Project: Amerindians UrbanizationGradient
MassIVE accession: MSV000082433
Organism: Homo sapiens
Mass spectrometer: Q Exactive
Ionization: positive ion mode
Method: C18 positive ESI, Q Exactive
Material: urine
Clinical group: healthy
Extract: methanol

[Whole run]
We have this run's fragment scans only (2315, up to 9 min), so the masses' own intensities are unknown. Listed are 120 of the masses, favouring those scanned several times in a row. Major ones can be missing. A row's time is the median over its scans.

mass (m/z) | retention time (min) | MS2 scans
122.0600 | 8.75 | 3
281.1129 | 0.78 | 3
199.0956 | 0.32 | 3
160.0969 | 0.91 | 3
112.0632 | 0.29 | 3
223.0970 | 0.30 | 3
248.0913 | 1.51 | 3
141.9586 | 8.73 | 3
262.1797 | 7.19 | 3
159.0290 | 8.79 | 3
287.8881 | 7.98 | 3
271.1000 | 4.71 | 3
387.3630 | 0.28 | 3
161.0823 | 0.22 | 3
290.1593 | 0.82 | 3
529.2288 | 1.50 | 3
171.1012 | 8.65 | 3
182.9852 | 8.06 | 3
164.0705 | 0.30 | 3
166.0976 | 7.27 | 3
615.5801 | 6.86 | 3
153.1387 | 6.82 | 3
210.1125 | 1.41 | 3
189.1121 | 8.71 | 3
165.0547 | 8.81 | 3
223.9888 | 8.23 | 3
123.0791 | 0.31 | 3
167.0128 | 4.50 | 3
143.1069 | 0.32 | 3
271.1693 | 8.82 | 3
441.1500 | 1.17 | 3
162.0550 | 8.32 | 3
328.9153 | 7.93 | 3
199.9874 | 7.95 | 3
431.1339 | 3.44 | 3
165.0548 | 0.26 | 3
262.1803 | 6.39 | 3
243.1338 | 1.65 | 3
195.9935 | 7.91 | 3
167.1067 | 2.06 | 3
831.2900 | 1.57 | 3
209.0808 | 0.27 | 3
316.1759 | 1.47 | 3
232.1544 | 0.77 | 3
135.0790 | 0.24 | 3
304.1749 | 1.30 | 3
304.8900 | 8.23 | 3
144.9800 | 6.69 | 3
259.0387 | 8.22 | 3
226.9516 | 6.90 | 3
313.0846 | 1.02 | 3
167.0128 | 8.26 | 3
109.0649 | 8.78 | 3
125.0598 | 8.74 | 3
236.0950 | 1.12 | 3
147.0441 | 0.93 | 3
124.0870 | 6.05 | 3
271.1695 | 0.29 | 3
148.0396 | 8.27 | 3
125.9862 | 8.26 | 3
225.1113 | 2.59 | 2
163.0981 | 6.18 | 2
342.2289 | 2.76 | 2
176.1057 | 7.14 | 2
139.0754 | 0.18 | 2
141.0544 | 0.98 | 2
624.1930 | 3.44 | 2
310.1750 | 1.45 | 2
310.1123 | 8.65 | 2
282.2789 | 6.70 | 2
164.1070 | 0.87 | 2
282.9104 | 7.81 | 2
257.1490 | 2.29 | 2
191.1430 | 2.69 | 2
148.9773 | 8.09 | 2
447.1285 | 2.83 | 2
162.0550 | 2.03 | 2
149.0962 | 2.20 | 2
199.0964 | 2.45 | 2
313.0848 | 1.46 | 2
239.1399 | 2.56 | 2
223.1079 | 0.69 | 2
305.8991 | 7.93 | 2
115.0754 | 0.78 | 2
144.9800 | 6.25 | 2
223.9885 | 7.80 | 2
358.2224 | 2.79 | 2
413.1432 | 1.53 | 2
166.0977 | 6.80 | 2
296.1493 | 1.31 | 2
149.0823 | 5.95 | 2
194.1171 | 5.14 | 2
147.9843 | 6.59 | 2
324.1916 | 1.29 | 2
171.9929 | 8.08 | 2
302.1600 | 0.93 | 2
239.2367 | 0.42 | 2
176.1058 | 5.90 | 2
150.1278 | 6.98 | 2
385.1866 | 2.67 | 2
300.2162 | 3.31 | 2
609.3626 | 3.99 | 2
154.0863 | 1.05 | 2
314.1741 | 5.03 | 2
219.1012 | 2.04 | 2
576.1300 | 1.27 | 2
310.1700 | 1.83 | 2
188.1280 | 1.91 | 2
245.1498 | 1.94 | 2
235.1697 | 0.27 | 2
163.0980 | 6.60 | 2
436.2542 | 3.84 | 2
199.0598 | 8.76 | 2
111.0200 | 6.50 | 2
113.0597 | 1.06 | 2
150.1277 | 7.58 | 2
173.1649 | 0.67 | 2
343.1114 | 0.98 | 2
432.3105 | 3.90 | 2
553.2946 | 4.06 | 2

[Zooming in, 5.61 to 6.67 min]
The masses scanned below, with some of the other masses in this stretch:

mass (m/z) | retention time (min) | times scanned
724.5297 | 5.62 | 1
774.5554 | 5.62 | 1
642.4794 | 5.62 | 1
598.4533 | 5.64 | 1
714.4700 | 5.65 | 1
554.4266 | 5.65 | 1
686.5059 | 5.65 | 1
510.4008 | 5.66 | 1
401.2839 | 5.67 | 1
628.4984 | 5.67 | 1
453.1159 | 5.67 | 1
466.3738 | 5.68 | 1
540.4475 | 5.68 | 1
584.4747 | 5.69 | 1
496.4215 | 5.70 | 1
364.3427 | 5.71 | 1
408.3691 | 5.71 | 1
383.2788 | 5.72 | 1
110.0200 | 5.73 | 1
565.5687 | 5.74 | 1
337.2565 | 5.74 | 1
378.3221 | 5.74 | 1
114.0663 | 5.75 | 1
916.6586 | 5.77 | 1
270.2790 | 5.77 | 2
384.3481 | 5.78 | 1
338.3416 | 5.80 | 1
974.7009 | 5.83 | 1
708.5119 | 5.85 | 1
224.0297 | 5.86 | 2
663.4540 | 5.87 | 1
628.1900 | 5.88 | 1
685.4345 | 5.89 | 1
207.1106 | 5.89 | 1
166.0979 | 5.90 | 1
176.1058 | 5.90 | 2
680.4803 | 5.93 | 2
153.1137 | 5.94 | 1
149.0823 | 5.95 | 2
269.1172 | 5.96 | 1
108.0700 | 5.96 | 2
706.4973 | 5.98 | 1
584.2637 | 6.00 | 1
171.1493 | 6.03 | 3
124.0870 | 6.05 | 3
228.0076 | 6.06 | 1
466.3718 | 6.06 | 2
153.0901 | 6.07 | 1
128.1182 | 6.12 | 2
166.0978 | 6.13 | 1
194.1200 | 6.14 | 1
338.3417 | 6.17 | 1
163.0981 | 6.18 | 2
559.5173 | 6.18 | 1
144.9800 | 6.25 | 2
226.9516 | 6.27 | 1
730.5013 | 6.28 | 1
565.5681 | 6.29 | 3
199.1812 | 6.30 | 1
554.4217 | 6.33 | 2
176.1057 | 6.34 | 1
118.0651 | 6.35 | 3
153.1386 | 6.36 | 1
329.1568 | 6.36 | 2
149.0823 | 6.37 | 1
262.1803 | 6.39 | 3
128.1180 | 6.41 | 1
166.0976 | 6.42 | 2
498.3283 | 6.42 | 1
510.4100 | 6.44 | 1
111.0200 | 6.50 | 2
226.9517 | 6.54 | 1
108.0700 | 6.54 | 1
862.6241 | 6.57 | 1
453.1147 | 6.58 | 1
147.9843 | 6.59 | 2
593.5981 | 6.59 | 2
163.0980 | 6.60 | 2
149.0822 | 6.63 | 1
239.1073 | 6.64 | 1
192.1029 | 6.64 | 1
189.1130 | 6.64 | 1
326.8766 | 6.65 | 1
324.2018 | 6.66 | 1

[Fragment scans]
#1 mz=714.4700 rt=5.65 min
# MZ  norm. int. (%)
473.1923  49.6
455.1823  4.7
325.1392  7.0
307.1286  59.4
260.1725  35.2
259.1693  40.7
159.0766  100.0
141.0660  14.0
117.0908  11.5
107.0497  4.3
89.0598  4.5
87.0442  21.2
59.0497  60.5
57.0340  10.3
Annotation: [M+NH4]+ of C40H60N2O8, probably Antioxidant 697, CC(C)(C)c1cc(CCC(=O)OCCNC(=O)C(=O)NCCOC(=O)CCc2cc(C(C)(C)C)c(O)c(C(C)(C)C)c2)cc(C(C)(C)C)c1O. (p = 0.75). Likely class: Carboxylic acids and derivatives.
Structure candidates for C40H60N2O8 [M+NH4]+, most likely first: Antioxidant 697, CC(C)(C)c1cc(CCC(=O)OCCNC(=O)C(=O)NCCOC(=O)CCc2cc(C(C)(C)C)c(O)c(C(C)(C)C)c2)cc(C(C)(C)C)c1O (0.75) | CC(C)(C)c1cc(CCC(=O)OCCN(CCOC(=O)CCc2cc(C(C)(C)C)c(O)c(C(C)(C)C)c2)C(=O)C(N)=O)cc(C(C)(C)C)c1O (0.07) | other (0.18)
Fragment ions: 57.0340: C3H5O+ | 59.0497: C3H7O+ | 87.0442: C4H7O2+ | 107.0497: C7H7O+ hydroxybenzyl | 117.0908: C6H13O2+ | 141.0660: C6H9N2O2+ | 159.0766: C6H11N2O3+ | 259.1693: C17H23O2+ | 307.1286: C15H19N2O5+ | 325.1392: C15H21N2O6+ | 473.1923: C24H29N2O8+

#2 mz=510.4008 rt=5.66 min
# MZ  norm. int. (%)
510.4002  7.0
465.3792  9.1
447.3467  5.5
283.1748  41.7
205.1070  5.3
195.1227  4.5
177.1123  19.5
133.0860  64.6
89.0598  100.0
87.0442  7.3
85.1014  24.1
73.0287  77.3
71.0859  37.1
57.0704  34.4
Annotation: Likely formula C26H52O8 ([M+NH4]+, ion C26H56NO8+). (p = 0.89).
Fragment ions: 57.0704: C4H9+ | 71.0859: C5H11+ | 73.0287: C3H5O2+ | 85.1014: C6H13+ | 87.0442: C4H7O2+ | 89.0598: C4H9O2+ | 133.0860: C6H13O3+ | 177.1123: C8H17O4+ | 195.1227: C8H19O5+ | 205.1070: C9H17O5+ | 283.1748: C12H27O7+ | 465.3792: C25H53O7+ loss of CH3NO | 510.4002: C26H56NO8+ (precursor)

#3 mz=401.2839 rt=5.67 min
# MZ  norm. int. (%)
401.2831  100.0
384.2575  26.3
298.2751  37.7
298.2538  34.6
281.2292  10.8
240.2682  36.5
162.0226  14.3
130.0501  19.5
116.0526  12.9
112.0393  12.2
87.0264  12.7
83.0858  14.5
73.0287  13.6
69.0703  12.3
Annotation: Likely formula C21H40N2O3S ([M+H]+, ion C21H41N2O3S+). (p = 0.86).
Structure candidates for C21H40N2O3S [M+H]+, most likely first: CCCCCCCCCCCCCCCC1NC(C(=O)NCC(=O)O)CS1 (in silico) (0.19) | other (0.81)
Fragment ions: 69.0703: C5H9+ | 73.0287: C3H5O2+ | 83.0858: C6H11+ | 87.0264: C4H7S+ | 112.0393: C5H6NO2+ | 116.0526: C5H10NS+ | 130.0501: C5H8NO3+ | 162.0226: C5H8NO3S+ | 240.2682: C16H34N+ | 281.2292: C18H33S+ | 298.2538: C21H32N+ | 298.2751: C18H36NO2+ | 384.2575: C21H38NO3S+ loss of NH3 | 401.2831: C21H41N2O3S+ (precursor)

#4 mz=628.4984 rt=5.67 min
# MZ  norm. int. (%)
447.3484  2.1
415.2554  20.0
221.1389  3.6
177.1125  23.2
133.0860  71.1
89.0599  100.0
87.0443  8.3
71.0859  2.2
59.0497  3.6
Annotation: Likely formula C32H66O10 ([M+NH4]+, ion C32H70NO10+). (p = 0.95). Likely class: Organooxygen compounds.
Structure candidates for C32H66O10 [M+NH4]+, most likely first: CCCCCCCCCCCCCCOCCOCCOCCOCCOCCOCCOCCOCCOCCO (0.50) | other (0.50)
Fragment ions: 87.0443: C4H7O2+ | 89.0599: C4H9O2+ | 133.0860: C6H13O3+ | 177.1125: C8H17O4+ | 415.2554: C18H39O10+

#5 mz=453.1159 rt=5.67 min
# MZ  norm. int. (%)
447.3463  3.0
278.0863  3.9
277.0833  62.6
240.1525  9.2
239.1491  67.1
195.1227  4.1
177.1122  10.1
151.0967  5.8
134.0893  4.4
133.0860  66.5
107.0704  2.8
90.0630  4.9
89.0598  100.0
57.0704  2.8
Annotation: Likely Ketoprofen glucuronide, CC(C(=O)OC1OC(C(=O)O)C(O)C(O)C1O)c1cccc(C(=O)c2ccccc2)c1 or a close isomer (C22H22O9, [M+Na]+). (p = 0.70). Likely class: Benzene and substituted derivatives. This ion alone may not settle the call.
Fragment ions: 89.0598: C4H9O2+ | 133.0860: C6H13O3+ | 151.0967: C6H15O4+ | 277.0833: C16H14NaO3+

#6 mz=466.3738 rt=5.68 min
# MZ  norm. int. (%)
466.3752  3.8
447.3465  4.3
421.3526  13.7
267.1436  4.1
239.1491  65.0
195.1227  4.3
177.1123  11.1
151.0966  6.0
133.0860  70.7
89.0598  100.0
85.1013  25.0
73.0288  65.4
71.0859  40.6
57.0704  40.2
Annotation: Likely formula C24H48O7 ([M+NH4]+, ion C24H52NO7+). (p = 0.90). Likely class: Carboxylic acids and derivatives.
Structure candidates for C24H48O7 [M+NH4]+, most likely first: CCCCCCCCCCCCCC(=O)OCCOCCOCCOCCOCCO (0.07) | CCCCCCCCCCCCCOCCOCCOCCOCCOCCOC=O (in silico) (0.07) | CCCCCCCCCCCCOCCOCCOCCOCCOCCOC(C)=O (0.04) | other (0.82)
Fragment ions: 57.0704: C4H9+ | 71.0859: C5H11+ | 73.0288: C3H5O2+ | 85.1013: C6H13+ | 151.0966: C6H15O4+ | 195.1227: C8H19O5+ | 239.1491: C10H23O6+ | 267.1436: C11H23O7+ | 421.3526: C23H49O6+ loss of CH3NO | 466.3752: C24H52NO7+ (precursor)

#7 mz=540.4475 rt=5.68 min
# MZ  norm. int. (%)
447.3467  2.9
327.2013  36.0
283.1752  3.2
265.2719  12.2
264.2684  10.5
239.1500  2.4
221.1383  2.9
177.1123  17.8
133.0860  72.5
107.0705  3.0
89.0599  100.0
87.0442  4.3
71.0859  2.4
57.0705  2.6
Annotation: Tentatively CCCCCCCCCCCCCCOCCOCCOCCOCCOCCOCCOCCO or a related isomer (C28H58O8, [M+NH4]+). (p = 0.59). Likely class: Organooxygen compounds.
Fragment ions: 87.0442: C4H7O2+ | 264.2684: C18H34N+ | 327.2013: C14H31O8+

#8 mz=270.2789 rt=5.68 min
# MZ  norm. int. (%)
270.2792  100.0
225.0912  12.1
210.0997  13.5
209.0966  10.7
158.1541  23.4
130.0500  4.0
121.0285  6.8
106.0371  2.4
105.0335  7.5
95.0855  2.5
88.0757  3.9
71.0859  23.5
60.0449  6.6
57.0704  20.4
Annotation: Tentative composition C17H36NO+. (p = 0.60).
Fragment ions: 57.0704: C4H9+ | 60.0449: C2H6NO+ | 71.0859: C5H11+ | 88.0757: C4H10NO+ | 95.0855: C7H11+ | 158.1541: C9H20NO+ | 270.2792: C17H36NO+ (precursor)

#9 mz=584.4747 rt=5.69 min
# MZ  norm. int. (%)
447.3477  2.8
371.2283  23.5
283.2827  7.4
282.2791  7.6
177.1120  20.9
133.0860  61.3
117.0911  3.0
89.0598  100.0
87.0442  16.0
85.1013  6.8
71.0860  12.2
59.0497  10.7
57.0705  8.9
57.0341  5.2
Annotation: Tentatively CCCCCCCCCCCCCCOCCOCCOCCOCCOCCOCCOCCOCCO or a related isomer (C30H62O9, [M+NH4]+). (p = 0.61). Likely class: Organooxygen compounds.
Fragment ions: 57.0341: C3H5O+ | 57.0705: C4H9+ | 59.0497: C3H7O+ | 71.0860: C5H11+ | 85.1013: C6H13+ | 87.0442: C4H7O2+ | 89.0598: C4H9O2+ | 133.0860: C6H13O3+ | 177.1120: C8H17O4+ | 282.2791: C18H36NO+ | 371.2283: C16H35O9+

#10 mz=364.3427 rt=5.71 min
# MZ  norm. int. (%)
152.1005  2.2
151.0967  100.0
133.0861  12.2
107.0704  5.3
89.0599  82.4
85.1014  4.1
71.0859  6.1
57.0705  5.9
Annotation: Tentatively 2-[2-(2-tetradecoxyethoxy)ethoxy]ethanol, CCCCCCCCCCCCCCOCCOCCOCCO or a related isomer (C20H42O4, [M+NH4]+). (p = 0.60). Likely class: Organooxygen compounds.
Fragment ions: 57.0705: C4H9+ | 71.0859: C5H11+ | 85.1014: C6H13+ | 107.0704: C4H11O3+ | 151.0967: C6H15O4+

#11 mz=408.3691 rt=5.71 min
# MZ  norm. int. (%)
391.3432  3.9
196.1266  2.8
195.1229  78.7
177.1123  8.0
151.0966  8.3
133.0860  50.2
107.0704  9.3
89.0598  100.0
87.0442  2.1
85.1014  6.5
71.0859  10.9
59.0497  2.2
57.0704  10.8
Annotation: Tentatively 2-[2-[2-(2-tetradecoxyethoxy)ethoxy]ethoxy]ethanol, CCCCCCCCCCCCCCOCCOCCOCCOCCO or a related isomer (C22H46O5, [M+NH4]+). (p = 0.64). Likely class: Organooxygen compounds.
Fragment ions: 57.0704: C4H9+ | 71.0859: C5H11+ | 85.1014: C6H13+ | 107.0704: C4H11O3+ | 151.0966: C6H15O4+ | 195.1229: C8H19O5+

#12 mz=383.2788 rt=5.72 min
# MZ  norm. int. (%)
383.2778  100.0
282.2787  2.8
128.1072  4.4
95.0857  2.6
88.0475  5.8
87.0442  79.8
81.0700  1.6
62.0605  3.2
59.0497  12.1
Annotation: Tentative composition C22H39O5+. This ion alone may not settle the call. (p = 0.61).
Fragment ions: 59.0497: C3H7O+ | 87.0442: C4H7O2+ | 383.2778: C22H39O5+ (precursor)

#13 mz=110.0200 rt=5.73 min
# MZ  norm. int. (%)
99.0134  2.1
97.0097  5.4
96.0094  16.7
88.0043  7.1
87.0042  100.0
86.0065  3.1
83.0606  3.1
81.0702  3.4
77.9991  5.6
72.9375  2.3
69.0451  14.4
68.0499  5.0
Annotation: Likely inorganic or metal-containing ion. A better scan would help confirm this. (p = 0.90)

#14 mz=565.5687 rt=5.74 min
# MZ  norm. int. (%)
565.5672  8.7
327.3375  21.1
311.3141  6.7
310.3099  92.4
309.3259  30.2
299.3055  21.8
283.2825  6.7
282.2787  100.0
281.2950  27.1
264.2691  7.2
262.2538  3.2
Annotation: Likely N-[2-(hexadecanoylamino)ethyl]octadecanamide, CCCCCCCCCCCCCCCCCC(=O)NCCNC(=O)CCCCCCCCCCCCCCC or a close isomer (C36H72N2O2, [M+H]+). (p = 0.73). Likely class: Fatty Acyls.
Fragment ions: 264.2691: C18H34N+ | 281.2950: C18H37N2+ | 282.2787: C18H36NO+ | 299.3055: C18H39N2O+ | 309.3259: C20H41N2+ | 310.3099: C20H40NO+ | 327.3375: C20H43N2O+ | 565.5672: C36H73N2O2+ (precursor)

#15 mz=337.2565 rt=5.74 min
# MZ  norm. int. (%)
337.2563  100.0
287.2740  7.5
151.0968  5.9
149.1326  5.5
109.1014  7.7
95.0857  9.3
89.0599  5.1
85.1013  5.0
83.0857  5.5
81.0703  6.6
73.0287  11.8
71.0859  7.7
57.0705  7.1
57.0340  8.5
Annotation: Fragments with one fitting formula: 149.1326 C11H17+, 109.1014 C8H13+, 95.0857 C7H11+, 89.0599 C4H9O2+, 85.1013 C6H13+, 83.0857 C6H11+, 81.0703 C6H9+, 73.0287 C3H5O2+, 71.0859 C5H11+, 57.0705 C4H9+, 57.0340 C3H5O+. No formula scored well. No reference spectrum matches.

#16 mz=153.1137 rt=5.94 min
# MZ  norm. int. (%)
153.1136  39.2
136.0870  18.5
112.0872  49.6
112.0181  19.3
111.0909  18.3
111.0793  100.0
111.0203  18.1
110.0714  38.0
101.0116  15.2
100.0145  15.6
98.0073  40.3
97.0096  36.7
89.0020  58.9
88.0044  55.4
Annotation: Tentative composition C7H13N4+.

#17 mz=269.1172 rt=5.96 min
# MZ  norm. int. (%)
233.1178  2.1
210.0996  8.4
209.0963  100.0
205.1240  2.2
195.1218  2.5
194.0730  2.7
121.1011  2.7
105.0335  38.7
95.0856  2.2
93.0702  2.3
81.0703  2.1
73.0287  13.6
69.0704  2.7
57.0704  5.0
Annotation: Tentatively methyl 2-(3-benzoylphenyl)propanoate, COC(=O)C(C)c1cccc(C(=O)c2ccccc2)c1 (C17H16O3, [M+H]+). (p = 0.70). Likely class: Benzene and substituted derivatives.
Structure candidates for C17H16O3 [M+H]+, most likely first: methyl 2-(3-benzoylphenyl)propanoate, COC(=O)C(C)c1cccc(C(=O)c2ccccc2)c1 (0.70) | other (0.30)
Fragment ions: 57.0704: C4H9+ | 73.0287: C3H5O2+ | 105.0335: C7H5O+ | 209.0963: C15H13O+ loss of C2H4O2

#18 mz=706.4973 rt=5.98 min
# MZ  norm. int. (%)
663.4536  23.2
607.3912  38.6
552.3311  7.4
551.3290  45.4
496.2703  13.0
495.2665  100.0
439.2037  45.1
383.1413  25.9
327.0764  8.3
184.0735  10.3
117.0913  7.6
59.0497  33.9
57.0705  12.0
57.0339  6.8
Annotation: Fragments with one fitting formula: 117.0913 C6H13O2+, 59.0497 C3H7O+, 57.0705 C4H9+, 57.0339 C3H5O+. No formula scored well. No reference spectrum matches.

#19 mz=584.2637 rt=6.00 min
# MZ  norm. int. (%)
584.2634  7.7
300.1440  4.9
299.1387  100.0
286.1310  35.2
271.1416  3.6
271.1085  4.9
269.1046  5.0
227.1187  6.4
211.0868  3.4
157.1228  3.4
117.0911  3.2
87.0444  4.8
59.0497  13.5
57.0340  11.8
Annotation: Fragments with one fitting formula: 59.0497 C3H7O+, 57.0340 C3H5O+. No formula scored well. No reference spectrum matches.

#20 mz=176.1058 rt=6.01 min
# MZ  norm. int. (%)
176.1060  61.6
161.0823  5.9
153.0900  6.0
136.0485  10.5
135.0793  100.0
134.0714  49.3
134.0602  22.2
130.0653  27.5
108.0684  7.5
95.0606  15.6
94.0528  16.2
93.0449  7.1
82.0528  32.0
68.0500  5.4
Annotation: Fragments with one fitting formula: 161.0823 C8H9N4+, 134.0714 C7H8N3+, 130.0653 C9H8N+, 68.0500 C4H6N+. No formula scored well. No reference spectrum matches.

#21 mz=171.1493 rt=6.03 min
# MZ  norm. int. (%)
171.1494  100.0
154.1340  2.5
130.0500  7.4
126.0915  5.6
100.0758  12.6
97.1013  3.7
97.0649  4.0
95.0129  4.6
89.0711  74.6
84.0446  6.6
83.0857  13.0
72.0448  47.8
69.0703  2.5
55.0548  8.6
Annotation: Tentatively 3-Cyclohexyl-1,1-dimethylurea, CN(C)C(=O)NC1CCCCC1 or a related isomer (C9H18N2O, [M+H]+). (p = 0.57).
Structure candidates for C9H18N2O [M+H]+, most likely first: 3-Cyclohexyl-1,1-dimethylurea, CN(C)C(=O)NC1CCCCC1 (0.45) | other (0.55)
Fragment ions: 55.0548: C4H7+ | 72.0448: C3H6NO+ loss of C6H13N | 83.0857: C6H11+ loss of C3H8N2O | 84.0446: C4H6NO+ loss of C5H13N | 89.0711: C3H9N2O+ loss of C6H10 | 97.0649: C6H9O+ loss of C3H10N2 | 97.1013: C7H13+ loss of C2H6N2O | 100.0758: C5H10NO+ loss of C4H9N | 126.0915: C7H12NO+ loss of C2H7N | 171.1494: C9H19N2O+ (precursor)

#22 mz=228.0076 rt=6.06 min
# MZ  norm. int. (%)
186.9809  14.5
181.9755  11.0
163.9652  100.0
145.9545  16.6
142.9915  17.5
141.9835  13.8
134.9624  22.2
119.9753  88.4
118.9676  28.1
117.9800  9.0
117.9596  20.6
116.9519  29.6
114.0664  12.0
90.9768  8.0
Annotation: Likely inorganic or metal-containing ion. (p = 0.80)

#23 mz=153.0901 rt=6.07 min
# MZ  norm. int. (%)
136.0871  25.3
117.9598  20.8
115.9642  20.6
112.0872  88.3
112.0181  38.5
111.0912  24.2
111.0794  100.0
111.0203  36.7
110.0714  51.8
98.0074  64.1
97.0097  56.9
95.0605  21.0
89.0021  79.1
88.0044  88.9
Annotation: Neutral losses: C2H2O to 111.0794. Fragments with one fitting formula: 136.0871 C7H10N3+, 111.0912 C6H11N2+, 110.0714 C5H8N3+, 95.0605 C5H7N2+. No formula scored well. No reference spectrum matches.

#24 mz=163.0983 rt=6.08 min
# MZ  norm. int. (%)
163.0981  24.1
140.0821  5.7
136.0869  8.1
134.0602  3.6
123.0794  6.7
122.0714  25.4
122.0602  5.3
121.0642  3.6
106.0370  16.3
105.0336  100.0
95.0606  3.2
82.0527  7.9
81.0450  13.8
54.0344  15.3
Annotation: Composition C8H11N4+; not identified further.

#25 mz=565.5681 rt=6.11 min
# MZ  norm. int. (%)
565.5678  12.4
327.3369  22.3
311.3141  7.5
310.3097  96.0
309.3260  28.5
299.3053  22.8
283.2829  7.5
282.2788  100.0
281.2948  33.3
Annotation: Likely N-[2-(hexadecanoylamino)ethyl]octadecanamide, CCCCCCCCCCCCCCCCCC(=O)NCCNC(=O)CCCCCCCCCCCCCCC or a close isomer (C36H72N2O2, [M+H]+). (p = 0.73). Likely class: Fatty Acyls.
Fragment ions: 281.2948: C18H37N2+ | 282.2788: C18H36NO+ | 299.3053: C18H39N2O+ | 309.3260: C20H41N2+ | 310.3097: C20H40NO+ | 327.3369: C20H43N2O+ | 565.5678: C36H73N2O2+ (precursor)

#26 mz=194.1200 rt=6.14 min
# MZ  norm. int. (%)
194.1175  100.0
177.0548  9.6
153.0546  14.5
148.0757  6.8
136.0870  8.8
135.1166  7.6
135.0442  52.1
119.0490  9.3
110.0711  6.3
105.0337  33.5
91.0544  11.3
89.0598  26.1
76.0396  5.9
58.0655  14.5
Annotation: Likely formula C11H15NO2 ([M+H]+, ion C11H16NO2+). (p = 0.81).
Fragment ions: 58.0655: C3H8N+ | 76.0396: C2H6NO2+ | 91.0544: C7H7+ | 105.0337: C7H5O+ loss of C4H11NO | 119.0490: C8H7O+ loss of C3H9NO | 135.0442: C8H7O2+ loss of C3H9N | 135.1166: C10H15+ loss of CHNO2 | 148.0757: C9H10NO+ loss of C2H6O | 194.1175: C11H16NO2+ (precursor)

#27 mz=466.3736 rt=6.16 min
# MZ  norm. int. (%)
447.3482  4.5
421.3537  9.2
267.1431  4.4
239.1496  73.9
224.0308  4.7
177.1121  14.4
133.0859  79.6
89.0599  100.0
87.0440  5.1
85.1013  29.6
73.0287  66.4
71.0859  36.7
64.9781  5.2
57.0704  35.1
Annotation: Likely formula C24H48O7 ([M+NH4]+, ion C24H52NO7+). (p = 0.90). Likely class: Carboxylic acids and derivatives.
Structure candidates for C24H48O7 [M+NH4]+, most likely first: CCCCCCCCCCCCCC(=O)OCCOCCOCCOCCOCCO (0.07) | CCCCCCCCCCCCCOCCOCCOCCOCCOCCOC=O (in silico) (0.07) | CCCCCCCCCCCCOCCOCCOCCOCCOCCOC(C)=O (0.04) | other (0.82)
Fragment ions: 57.0704: C4H9+ | 71.0859: C5H11+ | 73.0287: C3H5O2+ | 85.1013: C6H13+ | 87.0440: C4H7O2+ | 239.1496: C10H23O6+ | 267.1431: C11H23O7+ | 421.3537: C23H49O6+ loss of CH3NO

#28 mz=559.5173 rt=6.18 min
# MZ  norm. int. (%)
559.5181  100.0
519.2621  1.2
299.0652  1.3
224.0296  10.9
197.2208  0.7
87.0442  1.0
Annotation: Composition C34H68N2NaO2+; not identified further. This ion alone may not settle the call.

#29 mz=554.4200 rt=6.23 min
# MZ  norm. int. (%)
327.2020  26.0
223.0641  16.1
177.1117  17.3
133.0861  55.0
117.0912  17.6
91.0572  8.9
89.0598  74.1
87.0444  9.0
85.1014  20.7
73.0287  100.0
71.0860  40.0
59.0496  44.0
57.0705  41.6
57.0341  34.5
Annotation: Fragments with one fitting formula: 133.0861 C6H13O3+, 117.0912 C6H13O2+, 89.0598 C4H9O2+, 87.0444 C4H7O2+, 85.1014 C6H13+, 73.0287 C3H5O2+, 71.0860 C5H11+, 59.0496 C3H7O+, 57.0705 C4H9+, 57.0341 C3H5O+. No formula scored well. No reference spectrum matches.

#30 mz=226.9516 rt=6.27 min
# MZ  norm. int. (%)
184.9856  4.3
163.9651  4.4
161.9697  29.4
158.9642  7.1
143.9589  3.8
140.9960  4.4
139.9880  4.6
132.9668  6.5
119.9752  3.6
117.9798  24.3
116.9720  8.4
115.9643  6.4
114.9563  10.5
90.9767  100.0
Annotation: Likely salt cluster ion. (p = 0.80)

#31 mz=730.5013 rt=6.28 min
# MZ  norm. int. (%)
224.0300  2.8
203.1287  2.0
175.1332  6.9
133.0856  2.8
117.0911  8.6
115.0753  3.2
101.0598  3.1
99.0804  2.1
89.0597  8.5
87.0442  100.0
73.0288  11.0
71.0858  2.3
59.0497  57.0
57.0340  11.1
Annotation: Fragments with one fitting formula: 117.0911 C6H13O2+, 89.0597 C4H9O2+, 87.0442 C4H7O2+, 73.0288 C3H5O2+, 59.0497 C3H7O+, 57.0340 C3H5O+. No formula scored well. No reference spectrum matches.

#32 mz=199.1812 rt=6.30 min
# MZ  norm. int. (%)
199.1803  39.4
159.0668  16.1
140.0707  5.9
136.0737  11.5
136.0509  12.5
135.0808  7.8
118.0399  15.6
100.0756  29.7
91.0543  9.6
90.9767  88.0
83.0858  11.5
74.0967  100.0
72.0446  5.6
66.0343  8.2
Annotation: Likely formula C11H22N2O ([M+H]+, ion C11H23N2O+).

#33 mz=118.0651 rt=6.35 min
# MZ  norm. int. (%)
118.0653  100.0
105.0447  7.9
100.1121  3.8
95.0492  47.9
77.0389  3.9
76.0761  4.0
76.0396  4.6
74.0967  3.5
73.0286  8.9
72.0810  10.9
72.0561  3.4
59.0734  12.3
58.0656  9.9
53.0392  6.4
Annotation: Composition C8H8N+; not identified further.

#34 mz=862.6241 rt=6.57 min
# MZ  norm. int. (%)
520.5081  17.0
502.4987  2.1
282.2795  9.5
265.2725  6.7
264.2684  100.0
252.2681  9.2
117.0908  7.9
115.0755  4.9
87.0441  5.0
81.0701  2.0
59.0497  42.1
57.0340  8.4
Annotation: Likely formula C46H87NO13 ([M+H]+, ion C46H88NO13+). (p = 0.99). Likely class: Sphingolipids.
Fragment ions: 57.0340: C3H5O+ | 59.0497: C3H7O+ | 87.0441: C4H7O2+ | 115.0755: C6H11O2+ | 117.0908: C6H13O2+ | 252.2681: C17H34N+ | 264.2684: C18H34N+ | 282.2795: C18H36NO+ | 520.5081: C34H66NO2+

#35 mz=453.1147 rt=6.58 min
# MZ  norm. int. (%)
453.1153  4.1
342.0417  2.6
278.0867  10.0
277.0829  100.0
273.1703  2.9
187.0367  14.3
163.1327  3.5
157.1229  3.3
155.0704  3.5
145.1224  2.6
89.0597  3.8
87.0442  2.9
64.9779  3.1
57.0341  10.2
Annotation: Tentative composition C22H22NaO9+. (p = 0.57).
Fragment ions: 57.0341: C3H5O+ | 187.0367: C9H8NaO3+ | 277.0829: C16H14NaO3+ | 453.1153: C22H22NaO9+ (precursor)

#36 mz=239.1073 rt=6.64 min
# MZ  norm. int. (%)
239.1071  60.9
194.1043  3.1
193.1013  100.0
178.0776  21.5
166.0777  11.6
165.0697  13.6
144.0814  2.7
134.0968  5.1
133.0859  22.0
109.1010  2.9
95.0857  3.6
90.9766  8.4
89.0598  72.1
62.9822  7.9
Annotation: Tentatively Cicloprofen, CC(C(=O)O)c1ccc2c(c1)Cc1ccccc1-2 or a related isomer (C16H14O2, [M+H]+). (p = 0.52). Likely class: Fluorenes.
Structure candidates for C16H14O2 [M+H]+, most likely first: Cicloprofen, CC(C(=O)O)c1ccc2c(c1)Cc1ccccc1-2 (0.27) | 2-(9H-fluoren-9-yl)ethyl formate, O=COCCC1c2ccccc2-c2ccccc21 (0.05) | other (0.68)
Fragment ions: 165.0697: C13H9+ loss of C3H6O2 | 166.0777: C13H10+• | 178.0776: C14H10+• | 193.1013: C15H13+ loss of CH2O2 | 239.1071: C16H15O2+ (precursor)

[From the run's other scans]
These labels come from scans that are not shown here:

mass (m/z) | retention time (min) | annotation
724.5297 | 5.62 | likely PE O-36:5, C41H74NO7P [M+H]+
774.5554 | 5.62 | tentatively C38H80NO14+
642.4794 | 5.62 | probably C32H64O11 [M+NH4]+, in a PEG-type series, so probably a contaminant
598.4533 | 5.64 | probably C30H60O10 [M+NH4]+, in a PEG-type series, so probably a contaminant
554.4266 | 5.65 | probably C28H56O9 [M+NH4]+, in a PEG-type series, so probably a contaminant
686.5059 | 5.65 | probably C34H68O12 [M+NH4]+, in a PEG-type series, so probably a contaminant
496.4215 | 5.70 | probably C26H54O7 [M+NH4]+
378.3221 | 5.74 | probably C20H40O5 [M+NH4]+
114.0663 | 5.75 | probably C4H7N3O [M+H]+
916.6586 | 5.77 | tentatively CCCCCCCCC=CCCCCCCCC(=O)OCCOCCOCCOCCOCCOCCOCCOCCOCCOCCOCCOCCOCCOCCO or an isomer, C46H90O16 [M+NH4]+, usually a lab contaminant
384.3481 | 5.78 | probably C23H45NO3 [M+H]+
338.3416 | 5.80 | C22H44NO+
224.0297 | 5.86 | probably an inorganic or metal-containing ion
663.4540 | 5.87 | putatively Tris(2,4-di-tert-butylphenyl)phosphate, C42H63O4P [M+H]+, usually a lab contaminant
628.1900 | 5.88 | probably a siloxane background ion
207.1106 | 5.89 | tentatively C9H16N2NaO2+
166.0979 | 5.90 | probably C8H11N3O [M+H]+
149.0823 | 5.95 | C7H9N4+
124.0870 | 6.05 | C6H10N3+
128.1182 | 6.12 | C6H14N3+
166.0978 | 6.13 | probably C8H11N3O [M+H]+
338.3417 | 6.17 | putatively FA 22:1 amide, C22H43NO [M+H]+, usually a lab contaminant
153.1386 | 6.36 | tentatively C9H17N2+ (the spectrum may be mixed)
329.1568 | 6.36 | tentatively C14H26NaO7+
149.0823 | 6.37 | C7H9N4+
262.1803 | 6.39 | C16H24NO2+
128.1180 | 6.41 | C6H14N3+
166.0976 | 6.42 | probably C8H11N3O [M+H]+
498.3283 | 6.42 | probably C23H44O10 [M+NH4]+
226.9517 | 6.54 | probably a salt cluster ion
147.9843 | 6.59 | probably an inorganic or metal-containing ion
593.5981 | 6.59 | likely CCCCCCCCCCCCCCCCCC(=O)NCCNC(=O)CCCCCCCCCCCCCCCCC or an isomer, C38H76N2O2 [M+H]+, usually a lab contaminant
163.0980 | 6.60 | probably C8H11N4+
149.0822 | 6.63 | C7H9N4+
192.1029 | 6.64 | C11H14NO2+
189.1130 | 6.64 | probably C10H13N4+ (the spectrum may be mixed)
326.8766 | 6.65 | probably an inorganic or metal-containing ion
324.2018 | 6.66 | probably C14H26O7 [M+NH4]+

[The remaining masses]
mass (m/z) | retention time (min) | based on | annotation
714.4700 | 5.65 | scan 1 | likely Antioxidant 697, C40H60N2O8 [M+NH4]+, usually a lab contaminant
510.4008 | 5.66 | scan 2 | probably C26H52O8 [M+NH4]+, in a PEG-type series, so probably a contaminant
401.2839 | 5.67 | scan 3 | probably C21H40N2O3S [M+H]+
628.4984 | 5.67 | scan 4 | probably C32H66O10 [M+NH4]+
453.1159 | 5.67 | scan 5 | likely Ketoprofen glucuronide or an isomer, C22H22O9 [M+Na]+
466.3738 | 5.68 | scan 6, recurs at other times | probably C24H48O7 [M+NH4]+ (perhaps background, or a peak's tail)
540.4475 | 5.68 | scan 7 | tentatively CCCCCCCCCCCCCCOCCOCCOCCOCCOCCOCCOCCO or an isomer, C28H58O8 [M+NH4]+, usually a lab contaminant
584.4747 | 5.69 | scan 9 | tentatively CCCCCCCCCCCCCCOCCOCCOCCOCCOCCOCCOCCOCCO or an isomer, C30H62O9 [M+NH4]+, usually a lab contaminant
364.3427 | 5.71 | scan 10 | tentatively 2-[2-(2-tetradecoxyethoxy)ethoxy]ethanol or an isomer, C20H42O4 [M+NH4]+, usually a lab contaminant
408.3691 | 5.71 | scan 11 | tentatively 2-[2-[2-(2-tetradecoxyethoxy)ethoxy]ethoxy]ethanol or an isomer, C22H46O5 [M+NH4]+, usually a lab contaminant
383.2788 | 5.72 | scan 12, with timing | tentatively C22H39O5+, though it may just be [M+Na]+ of the molecule that gives 378.3221 (C20H40O5)
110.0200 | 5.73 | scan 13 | probably an inorganic or metal-containing ion
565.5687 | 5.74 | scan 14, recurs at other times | likely N-[2-(hexadecanoylamino)ethyl]octadecanamide or an isomer, C36H72N2O2 [M+H]+, usually a lab contaminant (perhaps background, or a peak's tail)
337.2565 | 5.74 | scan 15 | unknown
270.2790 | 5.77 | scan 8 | tentatively C17H36NO+
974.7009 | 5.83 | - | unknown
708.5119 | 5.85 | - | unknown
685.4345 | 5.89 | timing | probably [M+Na]+ of the molecule that gives 663.4540 (putatively Tris(2,4-di-tert-butylphenyl)phosphate), usually a lab contaminant
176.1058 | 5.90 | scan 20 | unknown
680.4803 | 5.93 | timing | probably [M+NH4]+ of the molecule that gives 663.4540 (putatively Tris(2,4-di-tert-butylphenyl)phosphate), usually a lab contaminant
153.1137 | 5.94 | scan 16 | tentatively C7H13N4+
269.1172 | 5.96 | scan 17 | tentatively methyl 2-(3-benzoylphenyl)propanoate, C17H16O3 [M+H]+
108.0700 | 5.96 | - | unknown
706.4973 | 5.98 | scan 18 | unknown
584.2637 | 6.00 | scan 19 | unknown
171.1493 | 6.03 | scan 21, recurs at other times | tentatively 3-Cyclohexyl-1,1-dimethylurea or an isomer, C9H18N2O [M+H]+ (perhaps background, or a peak's tail)
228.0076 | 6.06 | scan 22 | probably an inorganic or metal-containing ion
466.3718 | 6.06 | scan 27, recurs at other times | probably C24H48O7 [M+NH4]+ (perhaps background, or a peak's tail)
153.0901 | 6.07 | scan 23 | unknown
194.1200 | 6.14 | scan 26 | probably C11H15NO2 [M+H]+
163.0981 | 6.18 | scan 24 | probably C8H11N4+
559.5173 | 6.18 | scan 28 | probably C34H68N2NaO2+
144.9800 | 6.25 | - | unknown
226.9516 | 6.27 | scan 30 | probably a salt cluster ion
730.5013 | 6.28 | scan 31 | unknown
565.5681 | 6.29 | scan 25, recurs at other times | likely N-[2-(hexadecanoylamino)ethyl]octadecanamide or an isomer, C36H72N2O2 [M+H]+, usually a lab contaminant (perhaps background, or a peak's tail)
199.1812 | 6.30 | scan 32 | probably C11H22N2O [M+H]+
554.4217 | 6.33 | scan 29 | unknown
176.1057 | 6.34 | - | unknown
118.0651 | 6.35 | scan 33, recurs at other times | probably C8H8N+ (perhaps background, or a peak's tail)
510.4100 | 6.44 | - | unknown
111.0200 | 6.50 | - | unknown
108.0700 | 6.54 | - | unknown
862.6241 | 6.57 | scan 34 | probably C46H87NO13 [M+H]+
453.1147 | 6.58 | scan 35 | tentatively C22H22NaO9+
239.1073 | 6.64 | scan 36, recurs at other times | tentatively Cicloprofen or an isomer, C16H14O2 [M+H]+ (perhaps background, or a peak's tail)

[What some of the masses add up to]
- At 5.87 min, 3 masses probably come from one molecule, putatively Tris(2,4-di-tert-butylphenyl)phosphate (C42H63O4P), usually a lab contaminant: 663.4540 [M+H]+, 685.4345 [M+Na]+ and 680.4803 [M+NH4]+.